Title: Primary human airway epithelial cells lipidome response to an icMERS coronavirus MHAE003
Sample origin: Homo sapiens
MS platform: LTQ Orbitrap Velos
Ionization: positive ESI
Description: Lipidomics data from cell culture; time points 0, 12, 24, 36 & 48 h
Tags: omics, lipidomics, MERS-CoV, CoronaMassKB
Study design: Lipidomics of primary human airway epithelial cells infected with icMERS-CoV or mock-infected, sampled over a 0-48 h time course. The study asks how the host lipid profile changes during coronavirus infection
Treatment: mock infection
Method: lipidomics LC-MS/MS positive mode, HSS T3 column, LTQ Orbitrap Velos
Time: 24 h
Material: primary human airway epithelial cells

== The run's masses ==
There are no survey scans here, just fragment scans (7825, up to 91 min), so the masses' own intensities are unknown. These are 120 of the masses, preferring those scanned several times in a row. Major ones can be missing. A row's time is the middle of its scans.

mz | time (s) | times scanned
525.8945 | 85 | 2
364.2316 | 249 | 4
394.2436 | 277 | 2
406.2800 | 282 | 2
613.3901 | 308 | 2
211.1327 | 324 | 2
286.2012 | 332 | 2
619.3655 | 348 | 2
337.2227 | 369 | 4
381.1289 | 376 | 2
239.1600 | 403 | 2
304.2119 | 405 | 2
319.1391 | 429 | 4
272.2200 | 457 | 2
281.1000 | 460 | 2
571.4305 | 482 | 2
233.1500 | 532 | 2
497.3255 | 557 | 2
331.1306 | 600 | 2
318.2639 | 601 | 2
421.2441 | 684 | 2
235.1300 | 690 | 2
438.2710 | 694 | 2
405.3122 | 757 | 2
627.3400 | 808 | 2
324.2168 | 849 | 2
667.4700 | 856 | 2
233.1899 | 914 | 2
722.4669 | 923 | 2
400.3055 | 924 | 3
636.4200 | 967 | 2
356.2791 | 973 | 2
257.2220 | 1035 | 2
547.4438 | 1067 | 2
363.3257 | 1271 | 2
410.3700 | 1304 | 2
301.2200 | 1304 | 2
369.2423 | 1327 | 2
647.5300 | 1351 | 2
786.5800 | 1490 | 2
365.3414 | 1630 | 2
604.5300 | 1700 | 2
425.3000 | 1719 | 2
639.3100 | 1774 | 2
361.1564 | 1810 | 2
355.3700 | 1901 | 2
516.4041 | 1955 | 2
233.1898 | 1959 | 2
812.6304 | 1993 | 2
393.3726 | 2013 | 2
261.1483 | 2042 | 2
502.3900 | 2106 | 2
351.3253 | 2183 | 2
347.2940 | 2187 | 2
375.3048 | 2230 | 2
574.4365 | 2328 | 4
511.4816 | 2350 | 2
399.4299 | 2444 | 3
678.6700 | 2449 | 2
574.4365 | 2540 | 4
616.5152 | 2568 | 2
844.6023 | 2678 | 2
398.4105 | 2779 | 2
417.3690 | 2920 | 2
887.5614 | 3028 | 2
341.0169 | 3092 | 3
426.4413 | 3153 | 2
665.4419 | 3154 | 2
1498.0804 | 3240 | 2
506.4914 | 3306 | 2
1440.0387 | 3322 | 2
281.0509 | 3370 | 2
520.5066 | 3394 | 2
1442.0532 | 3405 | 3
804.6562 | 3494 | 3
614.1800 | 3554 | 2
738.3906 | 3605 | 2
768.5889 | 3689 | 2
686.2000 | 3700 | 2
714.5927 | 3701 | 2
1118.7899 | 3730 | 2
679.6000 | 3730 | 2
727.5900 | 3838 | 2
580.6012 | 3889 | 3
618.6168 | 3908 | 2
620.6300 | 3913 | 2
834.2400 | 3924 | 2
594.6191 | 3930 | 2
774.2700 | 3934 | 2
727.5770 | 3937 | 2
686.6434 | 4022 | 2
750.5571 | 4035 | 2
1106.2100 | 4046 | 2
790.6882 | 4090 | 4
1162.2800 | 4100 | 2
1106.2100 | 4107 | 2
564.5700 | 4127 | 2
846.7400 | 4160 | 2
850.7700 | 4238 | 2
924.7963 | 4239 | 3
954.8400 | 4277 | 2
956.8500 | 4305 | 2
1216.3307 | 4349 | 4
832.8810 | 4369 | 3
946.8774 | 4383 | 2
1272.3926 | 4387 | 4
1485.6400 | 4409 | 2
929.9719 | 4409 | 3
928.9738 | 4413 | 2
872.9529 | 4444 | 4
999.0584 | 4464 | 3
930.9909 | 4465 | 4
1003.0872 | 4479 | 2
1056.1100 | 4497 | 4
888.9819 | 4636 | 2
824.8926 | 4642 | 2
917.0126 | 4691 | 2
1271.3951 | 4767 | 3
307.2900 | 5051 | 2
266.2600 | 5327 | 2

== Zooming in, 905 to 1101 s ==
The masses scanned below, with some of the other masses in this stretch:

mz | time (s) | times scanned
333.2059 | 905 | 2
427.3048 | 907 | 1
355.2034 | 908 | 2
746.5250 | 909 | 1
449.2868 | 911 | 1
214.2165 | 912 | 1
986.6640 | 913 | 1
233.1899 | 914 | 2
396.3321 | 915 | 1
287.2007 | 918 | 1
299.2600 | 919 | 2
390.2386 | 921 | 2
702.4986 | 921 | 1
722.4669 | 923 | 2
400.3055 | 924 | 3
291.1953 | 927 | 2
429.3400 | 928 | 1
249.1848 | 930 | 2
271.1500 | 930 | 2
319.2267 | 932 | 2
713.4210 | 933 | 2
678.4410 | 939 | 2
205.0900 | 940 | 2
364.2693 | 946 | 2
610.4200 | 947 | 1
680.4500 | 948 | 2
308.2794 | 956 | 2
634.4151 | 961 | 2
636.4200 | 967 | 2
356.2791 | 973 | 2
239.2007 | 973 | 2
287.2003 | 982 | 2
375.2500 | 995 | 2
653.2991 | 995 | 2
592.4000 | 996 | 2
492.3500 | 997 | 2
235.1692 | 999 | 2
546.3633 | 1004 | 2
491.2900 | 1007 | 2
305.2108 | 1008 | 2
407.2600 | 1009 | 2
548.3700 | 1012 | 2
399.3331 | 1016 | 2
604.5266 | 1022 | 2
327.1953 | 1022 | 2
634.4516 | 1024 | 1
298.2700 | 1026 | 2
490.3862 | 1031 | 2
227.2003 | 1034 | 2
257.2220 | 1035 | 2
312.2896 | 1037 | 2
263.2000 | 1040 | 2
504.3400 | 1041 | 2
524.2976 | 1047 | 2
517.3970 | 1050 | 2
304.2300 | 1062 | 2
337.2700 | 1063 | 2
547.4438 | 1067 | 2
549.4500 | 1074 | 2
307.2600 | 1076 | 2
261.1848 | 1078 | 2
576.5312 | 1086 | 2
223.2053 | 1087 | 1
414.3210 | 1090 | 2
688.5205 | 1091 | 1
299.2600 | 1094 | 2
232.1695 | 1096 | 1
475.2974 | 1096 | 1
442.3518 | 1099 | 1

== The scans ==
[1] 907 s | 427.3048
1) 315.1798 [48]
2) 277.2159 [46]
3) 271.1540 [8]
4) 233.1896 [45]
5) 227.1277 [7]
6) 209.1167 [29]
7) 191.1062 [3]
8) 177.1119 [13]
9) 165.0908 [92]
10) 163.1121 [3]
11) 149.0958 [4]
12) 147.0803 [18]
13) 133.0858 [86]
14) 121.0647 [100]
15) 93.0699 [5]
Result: [M+H]+ of C24H42O6; best candidate, uncertain: CC(C)(C)CC(C)(C)c1ccc(OCCOCCOCCOCCOCCO)cc1. Estimated probability 0.69. Likely class: Benzene and substituted derivatives.
Possible structures for C24H42O6 [M+H]+ (probability): CC(C)(C)CC(C)(C)c1ccc(OCCOCCOCCOCCOCCO)cc1 0.69; CCCCCC(C)(C)c1ccc(OCCOCCOCCOCCOCCO)cc1 0.04; something else 0.27
Peaks: 93.0699 C7H9+; 121.0647 C8H9O+; 147.0803 C10H11O+; 165.0908 C10H13O2+; 209.1167 C12H17O3+; 227.1277 C12H19O4+; 233.1896 C16H25O+; 271.1540 C14H23O5+; 277.2159 C18H29O2+; 315.1798 C16H27O6+

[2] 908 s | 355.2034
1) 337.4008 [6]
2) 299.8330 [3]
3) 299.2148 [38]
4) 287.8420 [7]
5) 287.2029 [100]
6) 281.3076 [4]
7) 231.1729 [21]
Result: Formula candidates: C18H31N2O3S+, score 0.36.

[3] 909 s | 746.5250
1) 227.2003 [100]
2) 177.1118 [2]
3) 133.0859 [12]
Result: [M+NH4]+ of C36H72O14; a weak lead is CCCCCCCCCCCC(=O)OCCOCCOCCOCCOCCOCCOCCOCCOCCOCCOCCOCCO or something close to it. Estimated probability 0.51. Likely class: Fatty Acyls.
Peaks: 133.0859 C6H13O3+; 227.2003 C14H27O2+

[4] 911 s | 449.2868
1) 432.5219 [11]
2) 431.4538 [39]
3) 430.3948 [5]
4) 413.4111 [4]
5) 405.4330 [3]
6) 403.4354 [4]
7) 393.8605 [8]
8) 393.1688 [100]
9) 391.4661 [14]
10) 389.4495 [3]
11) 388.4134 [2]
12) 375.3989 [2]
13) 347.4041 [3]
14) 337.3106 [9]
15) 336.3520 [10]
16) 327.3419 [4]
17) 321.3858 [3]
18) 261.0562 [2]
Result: Appears at about the same time as scan 1, and together they fit one molecule, C24H42O6, as [M+H]+ there and [M+Na]+ here. So this ion is probably C24H42NaO6+.

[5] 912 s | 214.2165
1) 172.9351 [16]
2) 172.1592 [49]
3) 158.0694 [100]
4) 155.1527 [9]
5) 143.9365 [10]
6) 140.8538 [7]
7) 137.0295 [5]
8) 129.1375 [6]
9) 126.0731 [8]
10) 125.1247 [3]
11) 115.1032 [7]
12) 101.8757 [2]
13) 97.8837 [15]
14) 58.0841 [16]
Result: Best ion formula, uncertain: C13H28NO+. A better scan would help confirm this. Some main peaks are unassigned, so the spectrum may be mixed.

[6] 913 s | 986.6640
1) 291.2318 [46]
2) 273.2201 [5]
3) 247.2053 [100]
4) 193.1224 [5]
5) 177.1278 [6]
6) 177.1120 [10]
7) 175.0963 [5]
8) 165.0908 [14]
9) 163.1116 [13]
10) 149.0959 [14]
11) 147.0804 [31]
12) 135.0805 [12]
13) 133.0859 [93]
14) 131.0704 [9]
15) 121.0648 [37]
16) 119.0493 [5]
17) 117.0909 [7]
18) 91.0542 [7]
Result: [M+NH4]+ of C49H92O18; best candidate, uncertain: CCCCCCCCCc1ccc(OCCOCCOCCOCCOCCOCCOCCOCCOCCOCCOCCOCCOCCOCCOCCOCCOCCO)cc1. Estimated probability 0.59.
Possible structures for C49H92O18 [M+NH4]+ (probability): CCCCCCCCCc1ccc(OCCOCCOCCOCCOCCOCCOCCOCCOCCOCCOCCOCCOCCOCCOCCOCCOCCO)cc1 0.59; something else 0.41
Peaks: 91.0542 C7H7+; 117.0909 C6H13O2+; 119.0493 C8H7O+; 121.0648 C8H9O+; 131.0704 C6H11O3+; 133.0859 C6H13O3+; 135.0805 C9H11O+; 147.0804 C10H11O+; 149.0959 C10H13O+; 163.1116 C11H15O+; 165.0908 C10H13O2+; 175.0963 C8H15O4+; 177.1120 C8H17O4+; 177.1278 C12H17O+; 193.1224 C12H17O2+; 247.2053 C17H27O+; 273.2201 C19H29O+; 291.2318 C19H31O2+

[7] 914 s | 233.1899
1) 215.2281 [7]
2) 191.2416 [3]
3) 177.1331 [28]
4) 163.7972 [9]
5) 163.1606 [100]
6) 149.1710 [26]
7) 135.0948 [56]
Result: Ion formula C16H25O+; adduct and structure open. A better scan would help confirm this. Some main peaks are unassigned, so the spectrum may be mixed.

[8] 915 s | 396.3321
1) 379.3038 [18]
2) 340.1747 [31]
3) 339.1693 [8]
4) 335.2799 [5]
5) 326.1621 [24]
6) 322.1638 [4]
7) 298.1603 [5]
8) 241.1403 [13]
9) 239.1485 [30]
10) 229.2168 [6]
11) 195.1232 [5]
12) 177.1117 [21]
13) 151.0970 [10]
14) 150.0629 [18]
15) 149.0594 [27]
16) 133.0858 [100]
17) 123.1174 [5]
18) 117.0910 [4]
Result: Best ion formula, uncertain: C20H46NO6+. A better scan would help confirm this. Estimated probability 0.73.
Possible structures for C20H42O6 [M+NH4]+ (probability): 2-[2-[2-[2-(2-decoxyethoxy)ethoxy]ethoxy]ethoxy]ethanol, CCCCCCCCCCOCCOCCOCCOCCOCCO 0.29; CCCCCC(C)CCCOCCOCCOCCOCCOCCO 0.03; CCCCCCC(C)CCOCCOCCOCCOCCOCCO 0.03; CC(C)CCCCCCCOCCOCCOCCOCCOCCO 0.03; something else 0.62
Peaks: 117.0910 C6H13O2+; 123.1174 C9H15+; 133.0858 C6H13O3+; 151.0970 C6H15O4+; 177.1117 C8H17O4+; 195.1232 C8H19O5+; 239.1485 C10H23O6+; 335.2799 C18H39O5+ loss of C2H7NO; 379.3038 C20H43O6+ loss of NH3

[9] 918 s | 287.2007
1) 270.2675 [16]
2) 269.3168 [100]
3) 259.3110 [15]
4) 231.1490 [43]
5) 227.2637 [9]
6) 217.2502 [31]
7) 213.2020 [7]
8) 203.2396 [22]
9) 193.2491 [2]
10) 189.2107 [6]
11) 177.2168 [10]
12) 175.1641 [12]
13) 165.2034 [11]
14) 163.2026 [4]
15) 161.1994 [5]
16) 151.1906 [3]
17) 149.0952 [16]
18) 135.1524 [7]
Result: Best ion formula, uncertain: C19H27O2+. A better scan would help confirm this. Some main peaks are unassigned, so the spectrum may be mixed.

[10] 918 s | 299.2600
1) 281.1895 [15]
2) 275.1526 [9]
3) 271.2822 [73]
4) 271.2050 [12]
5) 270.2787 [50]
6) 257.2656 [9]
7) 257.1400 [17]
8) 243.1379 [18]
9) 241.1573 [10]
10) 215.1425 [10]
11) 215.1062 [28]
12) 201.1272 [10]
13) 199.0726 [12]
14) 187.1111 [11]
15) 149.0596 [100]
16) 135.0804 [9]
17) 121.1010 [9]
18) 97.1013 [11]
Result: Small ions: 97.1013 C7H13+.

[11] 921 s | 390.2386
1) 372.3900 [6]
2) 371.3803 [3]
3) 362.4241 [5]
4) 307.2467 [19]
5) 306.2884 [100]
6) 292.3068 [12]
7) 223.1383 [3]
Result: Ion formula C21H32N3O4+; adduct and structure open. A better scan would help confirm this. Some main peaks are unassigned, so the spectrum may be mixed.

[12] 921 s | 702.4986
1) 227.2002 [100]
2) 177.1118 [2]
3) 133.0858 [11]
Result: Likely CCCCCCCCCCCC(=O)OCCOCCOCCOCCOCCOCCOCCOCCOCCOCCOCCO or a close isomer (C34H68O13, [M+NH4]+). Estimated probability 0.75. Likely class: Fatty Acyls.
Peaks: 133.0858 C6H13O3+; 227.2002 C14H27O2+

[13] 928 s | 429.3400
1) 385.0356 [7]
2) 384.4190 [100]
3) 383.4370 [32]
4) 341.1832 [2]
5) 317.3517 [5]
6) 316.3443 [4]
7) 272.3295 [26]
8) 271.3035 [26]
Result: Best ion formula, uncertain: C24H46NO5+. The selected precursor is its M+1 isotope peak.

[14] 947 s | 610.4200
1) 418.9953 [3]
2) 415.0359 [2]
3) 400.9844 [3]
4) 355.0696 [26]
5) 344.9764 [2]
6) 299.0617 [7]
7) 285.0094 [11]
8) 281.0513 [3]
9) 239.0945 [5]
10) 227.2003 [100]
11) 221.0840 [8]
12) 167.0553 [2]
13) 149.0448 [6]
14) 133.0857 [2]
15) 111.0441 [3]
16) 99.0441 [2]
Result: Reads as siloxane background ion. Estimated probability 0.95.

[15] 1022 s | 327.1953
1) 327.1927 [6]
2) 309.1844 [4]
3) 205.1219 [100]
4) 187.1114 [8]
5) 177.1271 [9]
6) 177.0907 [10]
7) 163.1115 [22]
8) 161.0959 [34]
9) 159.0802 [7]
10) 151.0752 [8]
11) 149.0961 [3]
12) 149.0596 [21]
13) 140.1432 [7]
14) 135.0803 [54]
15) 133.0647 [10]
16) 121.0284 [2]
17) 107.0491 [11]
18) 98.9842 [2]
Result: Ion formula C21H27O3+; adduct and structure open. Estimated probability 0.99.
Peaks: 107.0491 C7H7O+; 133.0647 C9H9O+; 135.0803 C9H11O+; 149.0596 C9H9O2+; 151.0752 C9H11O2+; 159.0802 C11H11O+; 161.0959 C11H13O+; 163.1115 C11H15O+; 177.0907 C11H13O2+; 177.1271 C12H17O+; 187.1114 C13H15O+; 205.1219 C13H17O2+; 309.1844 C21H25O2+ loss of H2O; 327.1927 precursor

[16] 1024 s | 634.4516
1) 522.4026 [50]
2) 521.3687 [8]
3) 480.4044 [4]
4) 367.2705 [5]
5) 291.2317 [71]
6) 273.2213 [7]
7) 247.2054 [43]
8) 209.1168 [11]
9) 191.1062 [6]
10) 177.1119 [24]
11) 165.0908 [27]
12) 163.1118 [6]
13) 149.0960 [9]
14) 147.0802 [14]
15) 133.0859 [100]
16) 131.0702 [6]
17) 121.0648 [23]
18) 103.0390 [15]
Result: Ion formula C33H64NO10+; adduct and structure open. Estimated probability 1.00. Likely class: Phenol ethers.
Peaks: 103.0390 C4H7O3+; 121.0648 C8H9O+; 131.0702 C6H11O3+; 133.0859 C6H13O3+; 147.0802 C10H11O+; 149.0960 C10H13O+; 163.1118 C11H15O+; 165.0908 C10H13O2+; 177.1119 C8H17O4+; 191.1062 C12H15O2+; 209.1168 C12H17O3+; 247.2054 C17H27O+; 273.2213 C19H29O+; 291.2317 C19H31O2+; 367.2705 C18H39O7+; 480.4044 C29H54NO4+; 521.3687 C27H53O9+; 522.4026 C27H56NO8+

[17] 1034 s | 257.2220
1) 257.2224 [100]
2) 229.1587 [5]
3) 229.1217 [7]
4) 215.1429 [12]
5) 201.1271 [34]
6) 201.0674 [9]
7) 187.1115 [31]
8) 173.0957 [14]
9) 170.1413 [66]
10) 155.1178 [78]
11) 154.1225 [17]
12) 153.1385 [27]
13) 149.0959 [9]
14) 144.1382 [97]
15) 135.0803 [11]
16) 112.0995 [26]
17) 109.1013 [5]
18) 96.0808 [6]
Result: Small ions: 153.1385 C9H17N2+, 109.1013 C8H13+, 96.0808 C6H10N+. Formula candidates: C14H29N2O2+, score 0.13.

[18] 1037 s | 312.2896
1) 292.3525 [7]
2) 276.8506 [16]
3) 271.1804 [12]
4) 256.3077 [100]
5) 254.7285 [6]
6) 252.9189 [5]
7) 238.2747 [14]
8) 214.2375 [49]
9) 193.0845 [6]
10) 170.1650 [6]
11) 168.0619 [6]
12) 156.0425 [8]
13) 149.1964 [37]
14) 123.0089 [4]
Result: Best ion formula, uncertain: C19H38NO2+. Some main peaks are unassigned, so the spectrum may be mixed.

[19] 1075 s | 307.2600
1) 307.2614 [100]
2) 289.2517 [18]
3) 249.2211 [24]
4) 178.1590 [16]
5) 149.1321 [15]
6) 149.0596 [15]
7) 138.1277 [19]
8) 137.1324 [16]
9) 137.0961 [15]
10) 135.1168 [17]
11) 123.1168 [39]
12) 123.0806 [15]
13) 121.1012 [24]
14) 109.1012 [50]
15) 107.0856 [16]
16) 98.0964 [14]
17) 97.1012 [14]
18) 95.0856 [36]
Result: Ion formula C20H35O2+; adduct and structure open. Estimated probability 1.00.
Peaks: 95.0856 C7H11+; 97.1012 C7H13+; 107.0856 C8H11+; 109.1012 C8H13+; 121.1012 C9H13+; 123.0806 C8H11O+; 123.1168 C9H15+; 135.1168 C10H15+; 137.0961 C9H13O+; 137.1324 C10H17+; 149.1321 C11H17+; 249.2211 C17H29O+ loss of C3H6O; 289.2517 C20H33O+ loss of H2O; 307.2614 precursor

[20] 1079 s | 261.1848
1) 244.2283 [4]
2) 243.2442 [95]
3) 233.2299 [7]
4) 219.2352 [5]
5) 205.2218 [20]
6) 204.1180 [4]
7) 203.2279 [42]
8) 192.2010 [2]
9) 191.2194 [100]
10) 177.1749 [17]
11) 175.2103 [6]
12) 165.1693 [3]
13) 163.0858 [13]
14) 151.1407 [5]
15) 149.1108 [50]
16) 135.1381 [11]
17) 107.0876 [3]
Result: Ion formula C17H25O2+; adduct and structure open. A better scan would help confirm this. Some main peaks are unassigned, so the spectrum may be mixed.

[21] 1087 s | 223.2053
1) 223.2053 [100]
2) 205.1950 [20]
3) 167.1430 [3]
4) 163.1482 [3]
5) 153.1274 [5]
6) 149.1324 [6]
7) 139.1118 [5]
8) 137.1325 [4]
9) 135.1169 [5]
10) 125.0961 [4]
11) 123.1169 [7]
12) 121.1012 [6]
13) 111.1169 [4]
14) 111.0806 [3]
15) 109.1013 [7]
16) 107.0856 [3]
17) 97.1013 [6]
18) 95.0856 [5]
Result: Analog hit: FA 14:1 | [M+H-H2O]+ | delta +14.0157 | +CH2. Ion formula C15H27O+. Most simply one more CH2 (methylated form or homolog), position undetermined. The scaffold is a hypothesis.
Peaks: 95.0856 C7H11+; 97.1013 C7H13+; 107.0856 C8H11+; 109.1013 C8H13+; 111.0806 C7H11O+; 111.1169 C8H15+; 121.1012 C9H13+; 123.1169 C9H15+; 125.0961 C8H13O+ loss of C7H14; 135.1169 C10H15+ loss of C5H12O; 137.1325 C10H17+ loss of C5H10O; 139.1118 C9H15O+ loss of C6H12; 149.1324 C11H17+ loss of C4H10O; 153.1274 C10H17O+ loss of C5H10; 163.1482 C12H19+ loss of C3H8O; 167.1430 C11H19O+ loss of C4H8; 205.1950 C15H25+ loss of H2O; 223.2053 precursor

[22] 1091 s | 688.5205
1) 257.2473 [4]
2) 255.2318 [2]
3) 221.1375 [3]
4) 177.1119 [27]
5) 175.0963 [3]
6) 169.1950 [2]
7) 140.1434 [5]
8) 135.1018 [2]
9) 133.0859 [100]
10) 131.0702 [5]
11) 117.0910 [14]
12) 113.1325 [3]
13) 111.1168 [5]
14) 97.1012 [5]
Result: Ion formula C34H74NO12+; adduct and structure open. Estimated probability 0.99. Likely class: Organooxygen compounds.
Peaks: 97.1012 C7H13+; 111.1168 C8H15+; 117.0910 C6H13O2+; 131.0702 C6H11O3+; 133.0859 C6H13O3+; 177.1119 C8H17O4+; 257.2473 C16H33O2+

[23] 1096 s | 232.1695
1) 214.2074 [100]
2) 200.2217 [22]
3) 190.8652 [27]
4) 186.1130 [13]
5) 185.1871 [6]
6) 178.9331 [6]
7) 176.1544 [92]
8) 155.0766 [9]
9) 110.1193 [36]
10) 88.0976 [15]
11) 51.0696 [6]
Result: Best ion formula, uncertain: C15H22NO+.

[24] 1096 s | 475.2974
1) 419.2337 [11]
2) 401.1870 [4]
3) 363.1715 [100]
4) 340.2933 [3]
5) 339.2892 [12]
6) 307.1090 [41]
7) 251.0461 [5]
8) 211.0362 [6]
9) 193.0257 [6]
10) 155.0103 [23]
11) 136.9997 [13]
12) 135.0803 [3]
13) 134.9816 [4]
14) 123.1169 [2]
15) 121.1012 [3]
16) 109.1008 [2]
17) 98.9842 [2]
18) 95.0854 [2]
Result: Ion C28H44O4P+, likely [M+H]+ of C28H43O4P; structure open. Estimated probability 0.93. Likely class: Organic phosphoric acids and derivatives.
Possible structures for C28H43O4P [M+H]+ (probability): bis(2,4-ditert-butylphenyl) hydrogen phosphate, CC(C)(C)c1ccc(OP(=O)(O)Oc2ccc(C(C)(C)C)cc2C(C)(C)C)c(C(C)(C)C)c1 0.33; something else 0.67
Peaks: 136.9997 C3H6O4P+; 251.0461 C12H12O4P+; 307.1090 C16H20O4P+; 363.1715 C20H28O4P+; 419.2337 C24H36O4P+ loss of C4H8

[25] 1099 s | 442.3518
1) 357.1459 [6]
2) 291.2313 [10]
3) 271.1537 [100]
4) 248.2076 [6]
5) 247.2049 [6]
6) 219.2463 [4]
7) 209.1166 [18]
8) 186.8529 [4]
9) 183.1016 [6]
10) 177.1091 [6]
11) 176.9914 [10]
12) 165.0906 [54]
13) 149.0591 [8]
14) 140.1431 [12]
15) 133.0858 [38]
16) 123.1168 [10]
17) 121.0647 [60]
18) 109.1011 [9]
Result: Ion C25H48NO5+, likely [M+NH4]+ of C25H44O5; structure open. Estimated probability 0.90.
Peaks: 109.1011 C8H13+; 121.0647 C8H9O+; 123.1168 C9H15+; 149.0591 C9H9O2+; 165.0906 C10H13O2+; 183.1016 C10H15O3+; 209.1166 C12H17O3+; 271.1537 C14H23O5+

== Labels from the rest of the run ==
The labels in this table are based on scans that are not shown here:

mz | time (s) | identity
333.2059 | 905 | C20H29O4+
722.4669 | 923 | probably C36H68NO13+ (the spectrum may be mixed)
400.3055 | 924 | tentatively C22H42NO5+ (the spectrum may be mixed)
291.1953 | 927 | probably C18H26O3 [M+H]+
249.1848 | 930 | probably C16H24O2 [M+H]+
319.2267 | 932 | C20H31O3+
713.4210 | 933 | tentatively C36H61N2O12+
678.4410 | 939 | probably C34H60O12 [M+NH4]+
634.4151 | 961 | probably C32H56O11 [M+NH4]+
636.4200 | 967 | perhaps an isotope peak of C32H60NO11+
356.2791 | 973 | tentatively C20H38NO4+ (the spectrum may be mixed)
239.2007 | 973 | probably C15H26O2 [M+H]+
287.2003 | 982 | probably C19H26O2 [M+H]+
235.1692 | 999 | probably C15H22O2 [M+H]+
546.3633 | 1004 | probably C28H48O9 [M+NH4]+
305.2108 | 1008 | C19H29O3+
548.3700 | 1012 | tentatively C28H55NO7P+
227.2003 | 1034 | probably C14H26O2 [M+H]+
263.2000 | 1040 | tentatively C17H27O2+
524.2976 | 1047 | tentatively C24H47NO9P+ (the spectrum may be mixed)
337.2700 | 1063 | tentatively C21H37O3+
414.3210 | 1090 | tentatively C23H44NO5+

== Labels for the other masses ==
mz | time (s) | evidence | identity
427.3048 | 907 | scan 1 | tentatively CC(C)(C)CC(C)(C)c1ccc(OCCOCCOCCOCCOCCO)cc1, C24H42O6 [M+H]+, usually a lab contaminant
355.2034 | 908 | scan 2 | not assigned
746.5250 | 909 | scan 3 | tentatively CCCCCCCCCCCC(=O)OCCOCCOCCOCCOCCOCCOCCOCCOCCOCCOCCOCCO or an isomer, C36H72O14 [M+NH4]+, usually a lab contaminant
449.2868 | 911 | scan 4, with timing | probably [M+Na]+ of the molecule that gives 427.3048 (tentatively CC(C)(C)CC(C)(C)c1ccc(OCCOCCOCCOCCOCCO)cc1), usually a lab contaminant
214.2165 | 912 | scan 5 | tentatively C13H28NO+ (the spectrum may be mixed)
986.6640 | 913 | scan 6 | tentatively CCCCCCCCCc1ccc(OCCOCCOCCOCCOCCOCCOCCOCCOCCOCCOCCOCCOCCOCCOCCOCCOCCO)cc1, C49H92O18 [M+NH4]+, usually a lab contaminant
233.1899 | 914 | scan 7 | probably C16H25O+ (the spectrum may be mixed)
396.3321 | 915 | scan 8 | tentatively C20H46NO6+
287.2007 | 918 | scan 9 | tentatively C19H27O2+ (the spectrum may be mixed)
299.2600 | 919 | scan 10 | not assigned
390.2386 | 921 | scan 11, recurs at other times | probably C21H32N3O4+ (the spectrum may be mixed) (perhaps background, or a peak's tail)
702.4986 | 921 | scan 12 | likely CCCCCCCCCCCC(=O)OCCOCCOCCOCCOCCOCCOCCOCCOCCOCCOCCO or an isomer, C34H68O13 [M+NH4]+, usually a lab contaminant
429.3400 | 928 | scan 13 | perhaps an isotope peak of C24H46NO5+
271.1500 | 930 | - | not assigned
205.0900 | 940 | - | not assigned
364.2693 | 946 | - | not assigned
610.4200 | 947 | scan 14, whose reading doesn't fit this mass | not assigned
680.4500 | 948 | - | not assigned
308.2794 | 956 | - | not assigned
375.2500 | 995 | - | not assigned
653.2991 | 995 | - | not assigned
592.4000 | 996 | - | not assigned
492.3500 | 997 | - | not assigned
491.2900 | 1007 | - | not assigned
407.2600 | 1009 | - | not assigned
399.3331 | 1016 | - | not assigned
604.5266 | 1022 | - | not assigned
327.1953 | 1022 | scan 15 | C21H27O3+
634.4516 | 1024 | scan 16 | C33H64NO10+
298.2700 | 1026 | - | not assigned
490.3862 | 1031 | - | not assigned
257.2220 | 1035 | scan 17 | not assigned
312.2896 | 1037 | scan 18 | tentatively C19H38NO2+ (the spectrum may be mixed)
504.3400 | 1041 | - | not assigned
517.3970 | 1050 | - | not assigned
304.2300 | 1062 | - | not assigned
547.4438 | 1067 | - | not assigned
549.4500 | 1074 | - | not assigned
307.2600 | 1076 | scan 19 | C20H35O2+
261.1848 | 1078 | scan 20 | probably C17H25O2+ (the spectrum may be mixed)
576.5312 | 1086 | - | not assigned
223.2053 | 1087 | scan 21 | C15H27O+
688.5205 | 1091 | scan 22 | C34H74NO12+
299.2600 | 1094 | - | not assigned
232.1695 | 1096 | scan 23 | tentatively C15H22NO+
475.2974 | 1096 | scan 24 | probably C28H43O4P [M+H]+
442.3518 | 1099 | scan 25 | probably C25H44O5 [M+NH4]+

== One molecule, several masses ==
- At 907 s, 2 masses probably come from one molecule, tentatively CC(C)(C)CC(C)(C)c1ccc(OCCOCCOCCOCCOCCO)cc1 (C24H42O6), usually a lab contaminant: 427.3048 [M+H]+ and 449.2868 [M+Na]+.